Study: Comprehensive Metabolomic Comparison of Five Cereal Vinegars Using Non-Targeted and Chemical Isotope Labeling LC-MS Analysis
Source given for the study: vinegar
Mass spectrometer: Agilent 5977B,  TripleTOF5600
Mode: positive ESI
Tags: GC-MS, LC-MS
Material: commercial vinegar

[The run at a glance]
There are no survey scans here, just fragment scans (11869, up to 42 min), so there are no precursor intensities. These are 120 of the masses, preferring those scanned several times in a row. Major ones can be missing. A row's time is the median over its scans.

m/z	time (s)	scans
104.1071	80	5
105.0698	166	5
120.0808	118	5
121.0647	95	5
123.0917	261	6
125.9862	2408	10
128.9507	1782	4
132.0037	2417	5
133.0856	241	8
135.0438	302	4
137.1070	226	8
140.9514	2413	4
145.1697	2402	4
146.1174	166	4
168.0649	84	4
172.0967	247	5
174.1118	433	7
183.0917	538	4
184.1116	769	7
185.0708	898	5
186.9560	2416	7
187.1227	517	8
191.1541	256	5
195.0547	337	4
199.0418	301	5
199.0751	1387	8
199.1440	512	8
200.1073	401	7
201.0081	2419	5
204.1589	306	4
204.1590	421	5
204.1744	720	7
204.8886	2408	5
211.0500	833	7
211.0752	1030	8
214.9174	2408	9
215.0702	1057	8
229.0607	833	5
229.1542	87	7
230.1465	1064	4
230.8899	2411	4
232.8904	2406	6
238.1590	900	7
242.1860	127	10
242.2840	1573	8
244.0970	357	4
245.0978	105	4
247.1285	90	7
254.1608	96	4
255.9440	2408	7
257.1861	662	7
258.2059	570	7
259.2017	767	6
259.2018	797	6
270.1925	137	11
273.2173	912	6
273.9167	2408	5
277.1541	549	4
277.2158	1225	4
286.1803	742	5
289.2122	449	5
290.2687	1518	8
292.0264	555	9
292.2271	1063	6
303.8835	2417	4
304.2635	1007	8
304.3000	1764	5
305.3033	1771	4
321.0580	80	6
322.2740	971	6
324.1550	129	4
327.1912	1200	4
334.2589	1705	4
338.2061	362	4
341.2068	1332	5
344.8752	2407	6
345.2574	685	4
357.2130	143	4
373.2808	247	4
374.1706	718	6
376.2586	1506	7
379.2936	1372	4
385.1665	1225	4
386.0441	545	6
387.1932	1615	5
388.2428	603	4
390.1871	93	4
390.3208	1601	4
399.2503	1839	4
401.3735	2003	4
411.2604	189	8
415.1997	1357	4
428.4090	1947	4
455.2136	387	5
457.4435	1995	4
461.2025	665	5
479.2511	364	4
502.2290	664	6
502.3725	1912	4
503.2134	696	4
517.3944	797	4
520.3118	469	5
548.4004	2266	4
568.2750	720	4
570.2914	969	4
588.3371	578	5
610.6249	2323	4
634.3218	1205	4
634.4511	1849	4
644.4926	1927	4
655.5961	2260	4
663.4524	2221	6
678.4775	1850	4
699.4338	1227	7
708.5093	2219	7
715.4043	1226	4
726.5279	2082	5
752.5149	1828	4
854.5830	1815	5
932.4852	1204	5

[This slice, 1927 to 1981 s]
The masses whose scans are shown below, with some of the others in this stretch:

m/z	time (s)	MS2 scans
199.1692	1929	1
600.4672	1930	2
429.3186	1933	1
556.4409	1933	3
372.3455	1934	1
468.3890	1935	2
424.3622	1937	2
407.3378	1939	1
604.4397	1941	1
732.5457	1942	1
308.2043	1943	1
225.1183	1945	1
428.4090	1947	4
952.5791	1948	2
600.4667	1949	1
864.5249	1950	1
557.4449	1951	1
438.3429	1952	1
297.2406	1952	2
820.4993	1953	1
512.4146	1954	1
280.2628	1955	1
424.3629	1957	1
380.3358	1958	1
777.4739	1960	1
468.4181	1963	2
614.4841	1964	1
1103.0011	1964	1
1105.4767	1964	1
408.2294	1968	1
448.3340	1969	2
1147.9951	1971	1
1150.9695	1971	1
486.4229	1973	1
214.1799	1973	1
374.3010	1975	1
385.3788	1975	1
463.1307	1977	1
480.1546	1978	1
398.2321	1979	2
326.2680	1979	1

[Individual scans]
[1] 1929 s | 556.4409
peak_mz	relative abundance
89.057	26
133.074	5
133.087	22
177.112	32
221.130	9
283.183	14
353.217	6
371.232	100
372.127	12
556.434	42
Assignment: Ion formula C28H62NO9+; adduct and structure open. A better scan would help confirm this. Some main peaks are unassigned, so the spectrum may be mixed.

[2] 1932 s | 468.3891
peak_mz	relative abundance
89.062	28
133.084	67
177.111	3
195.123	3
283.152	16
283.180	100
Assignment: Ion formula C24H54NO7+; adduct and structure open. A better scan would help confirm this. Some main peaks are unassigned, so the spectrum may be mixed.

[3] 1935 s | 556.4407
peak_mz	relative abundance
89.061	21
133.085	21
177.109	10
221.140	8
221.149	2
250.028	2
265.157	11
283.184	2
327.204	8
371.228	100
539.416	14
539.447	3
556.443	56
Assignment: Likely Octaethylene glycol monododecyl ether, CCCCCCCCCCCCOCCOCCOCCOCCOCCOCCOCCOCCO or a close isomer (C28H58O9, [M+NH4]+). (p = 0.71).
Peak formulas, by exact mass: 556.443 precursor | 539.416 C28H59O9+ loss of NH3 | 371.228 C16H35O9+ | 327.204 C14H31O8+ | 221.140 C10H21O5+ | 133.085 C6H13O3+

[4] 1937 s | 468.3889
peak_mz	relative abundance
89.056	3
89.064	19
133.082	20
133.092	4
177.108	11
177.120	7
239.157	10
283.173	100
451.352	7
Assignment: Ion formula C24H54NO7+; adduct and structure open. A better scan would help confirm this.

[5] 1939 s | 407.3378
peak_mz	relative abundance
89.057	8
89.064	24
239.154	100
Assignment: Ion formula probably C22H47O6+.

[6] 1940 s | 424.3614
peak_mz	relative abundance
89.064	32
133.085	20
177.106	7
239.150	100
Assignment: [M+NH4]+ of C22H46O6; a weak lead is Laureth-5, CCCCCCCCCCCCOCCOCCOCCOCCOCCO or something close to it. (p = 0.65).
Peak formulas, by exact mass: 239.150 C10H23O6+

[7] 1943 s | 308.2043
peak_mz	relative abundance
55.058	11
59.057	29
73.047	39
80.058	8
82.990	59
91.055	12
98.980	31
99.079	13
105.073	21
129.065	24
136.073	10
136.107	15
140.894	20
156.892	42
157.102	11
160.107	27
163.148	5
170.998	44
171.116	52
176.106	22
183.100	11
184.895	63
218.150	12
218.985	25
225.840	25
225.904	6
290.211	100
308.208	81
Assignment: Low-mass fragments fit 160.107 C6H14N3O2+, 91.055 C7H7+.

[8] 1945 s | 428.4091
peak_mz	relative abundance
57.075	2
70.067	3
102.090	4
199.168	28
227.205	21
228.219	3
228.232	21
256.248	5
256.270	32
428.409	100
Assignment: Ion formula C26H54NO3+; adduct and structure open. A better scan would help confirm this.

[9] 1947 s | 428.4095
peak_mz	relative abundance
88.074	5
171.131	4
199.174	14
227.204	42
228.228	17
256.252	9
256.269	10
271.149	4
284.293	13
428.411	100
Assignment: Ion formula C26H54NO3+; adduct and structure open. A better scan would help confirm this.

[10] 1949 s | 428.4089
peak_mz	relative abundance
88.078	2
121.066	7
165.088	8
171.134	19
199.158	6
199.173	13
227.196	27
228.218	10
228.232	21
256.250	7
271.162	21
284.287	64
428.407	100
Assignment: Ion formula C26H54NO3+; adduct and structure open. A better scan would help confirm this. Some main peaks are unassigned, so the spectrum may be mixed.

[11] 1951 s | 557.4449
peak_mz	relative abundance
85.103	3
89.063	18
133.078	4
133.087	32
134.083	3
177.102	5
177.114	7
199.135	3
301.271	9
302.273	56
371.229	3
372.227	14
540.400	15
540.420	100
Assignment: Ion formula C28H62NO9+; adduct and structure open. The selected precursor is its M+1 isotope peak.

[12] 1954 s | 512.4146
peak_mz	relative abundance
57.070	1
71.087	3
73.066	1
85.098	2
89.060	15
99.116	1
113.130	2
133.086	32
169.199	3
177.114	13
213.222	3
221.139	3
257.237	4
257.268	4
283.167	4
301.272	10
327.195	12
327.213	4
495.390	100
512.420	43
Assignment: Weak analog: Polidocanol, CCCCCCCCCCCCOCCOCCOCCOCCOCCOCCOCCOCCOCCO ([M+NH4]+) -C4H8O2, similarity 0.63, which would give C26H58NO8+. Neutral losses: NH3 to 495.390. Low-mass fragments fit 89.060 C4H9O2+.

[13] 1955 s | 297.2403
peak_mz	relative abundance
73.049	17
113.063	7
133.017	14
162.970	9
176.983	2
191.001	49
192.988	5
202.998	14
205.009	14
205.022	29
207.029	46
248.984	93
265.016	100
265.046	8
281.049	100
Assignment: Reads as siloxane background ion. (p = 0.95)

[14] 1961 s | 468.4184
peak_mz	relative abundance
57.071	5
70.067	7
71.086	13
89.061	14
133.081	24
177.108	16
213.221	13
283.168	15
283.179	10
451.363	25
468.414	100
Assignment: Low-mass fragments fit 89.061 C4H9O2+, 71.086 C5H11+, 57.071 C4H9+.

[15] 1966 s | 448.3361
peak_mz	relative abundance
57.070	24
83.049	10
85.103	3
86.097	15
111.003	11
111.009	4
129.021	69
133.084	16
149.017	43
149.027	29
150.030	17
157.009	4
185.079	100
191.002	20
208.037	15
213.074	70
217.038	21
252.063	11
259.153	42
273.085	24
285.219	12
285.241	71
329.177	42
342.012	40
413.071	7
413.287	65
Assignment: Low-mass fragments fit 86.097 C5H12N+, 57.070 C4H9+.

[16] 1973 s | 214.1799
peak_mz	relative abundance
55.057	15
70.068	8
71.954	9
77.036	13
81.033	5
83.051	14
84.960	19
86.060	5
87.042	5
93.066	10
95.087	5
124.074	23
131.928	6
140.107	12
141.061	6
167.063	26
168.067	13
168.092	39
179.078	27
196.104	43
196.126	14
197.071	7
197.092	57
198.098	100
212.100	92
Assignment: Ion formula probably C12H24NO2+. Some main peaks are unassigned, so the spectrum may be mixed.

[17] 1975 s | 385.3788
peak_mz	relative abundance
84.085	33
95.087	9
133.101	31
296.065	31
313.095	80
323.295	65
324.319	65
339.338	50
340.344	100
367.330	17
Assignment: Neutral losses: C2H6O to 339.338. Low-mass fragments fit 133.101 C10H13+.

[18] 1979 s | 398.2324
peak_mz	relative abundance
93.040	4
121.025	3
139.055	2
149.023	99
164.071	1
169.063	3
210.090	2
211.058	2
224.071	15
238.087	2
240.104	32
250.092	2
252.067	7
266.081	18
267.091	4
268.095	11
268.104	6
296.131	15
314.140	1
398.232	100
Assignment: C24H31NO4, seen as [M+H]+. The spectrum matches Diethylamino hydroxybenzoyl hexyl benzoate, CCCCCCOC(=O)c1ccccc1C(=O)c1ccc(N(CC)CC)cc1O (MSI level 2). (Benzene and substituted derivatives).
Peak formulas, by exact mass: 398.232 precursor | 314.140 C18H20NO4+ loss of C6H12 | 296.131 C18H18NO3+ | 240.104 C15H14NO2+ | 224.071 C14H10NO2+ | 164.071 C9H10NO2+ | 149.023 C8H5O3+

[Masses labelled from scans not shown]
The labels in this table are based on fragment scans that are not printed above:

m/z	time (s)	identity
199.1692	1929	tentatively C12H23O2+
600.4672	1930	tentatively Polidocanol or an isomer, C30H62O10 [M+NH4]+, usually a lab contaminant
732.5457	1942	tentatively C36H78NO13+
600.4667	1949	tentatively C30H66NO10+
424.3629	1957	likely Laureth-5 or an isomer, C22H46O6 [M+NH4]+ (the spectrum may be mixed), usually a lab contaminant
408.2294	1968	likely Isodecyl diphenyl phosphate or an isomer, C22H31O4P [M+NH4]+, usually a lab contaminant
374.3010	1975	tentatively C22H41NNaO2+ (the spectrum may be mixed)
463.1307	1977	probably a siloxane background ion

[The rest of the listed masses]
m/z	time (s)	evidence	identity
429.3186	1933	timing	probably [M+Na]+ of the molecule that gives 424.3622 (tentatively Laureth-5 or an isomer), usually a lab contaminant
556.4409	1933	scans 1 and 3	likely Octaethylene glycol monododecyl ether or an isomer, C28H58O9 [M+NH4]+, usually a lab contaminant
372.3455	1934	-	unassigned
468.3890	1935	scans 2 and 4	probably C24H54NO7+ (the spectrum may be mixed)
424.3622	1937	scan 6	tentatively Laureth-5 or an isomer, C22H46O6 [M+NH4]+, usually a lab contaminant
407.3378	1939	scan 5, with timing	probably [M+H]+ of the molecule that gives 424.3622 (tentatively Laureth-5 or an isomer), usually a lab contaminant
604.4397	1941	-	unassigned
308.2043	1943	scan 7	unassigned
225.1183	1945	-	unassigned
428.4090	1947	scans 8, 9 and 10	probably C26H54NO3+
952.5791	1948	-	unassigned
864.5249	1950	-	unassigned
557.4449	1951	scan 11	perhaps an isotope peak of C28H62NO9+
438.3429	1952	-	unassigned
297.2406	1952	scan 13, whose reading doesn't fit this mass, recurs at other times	unassigned (perhaps background, or a peak's tail)
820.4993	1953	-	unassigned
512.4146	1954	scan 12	unassigned
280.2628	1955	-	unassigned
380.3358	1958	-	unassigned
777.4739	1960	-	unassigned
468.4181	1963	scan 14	unassigned
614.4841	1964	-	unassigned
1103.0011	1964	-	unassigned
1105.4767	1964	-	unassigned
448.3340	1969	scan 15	unassigned
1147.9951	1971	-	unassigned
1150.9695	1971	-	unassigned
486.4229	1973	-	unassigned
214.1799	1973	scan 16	tentatively C12H24NO2+ (the spectrum may be mixed)
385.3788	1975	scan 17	unassigned
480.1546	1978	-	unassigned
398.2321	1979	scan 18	putatively Diethylamino hydroxybenzoyl hexyl benzoate, C24H31NO4 [M+H]+
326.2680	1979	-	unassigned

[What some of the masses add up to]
- At 1937 s, 3 masses probably come from one molecule, tentatively Laureth-5 or an isomer (C22H46O6), usually a lab contaminant: 424.3622 [M+NH4]+, 407.3378 [M+H]+ and 429.3186 [M+Na]+.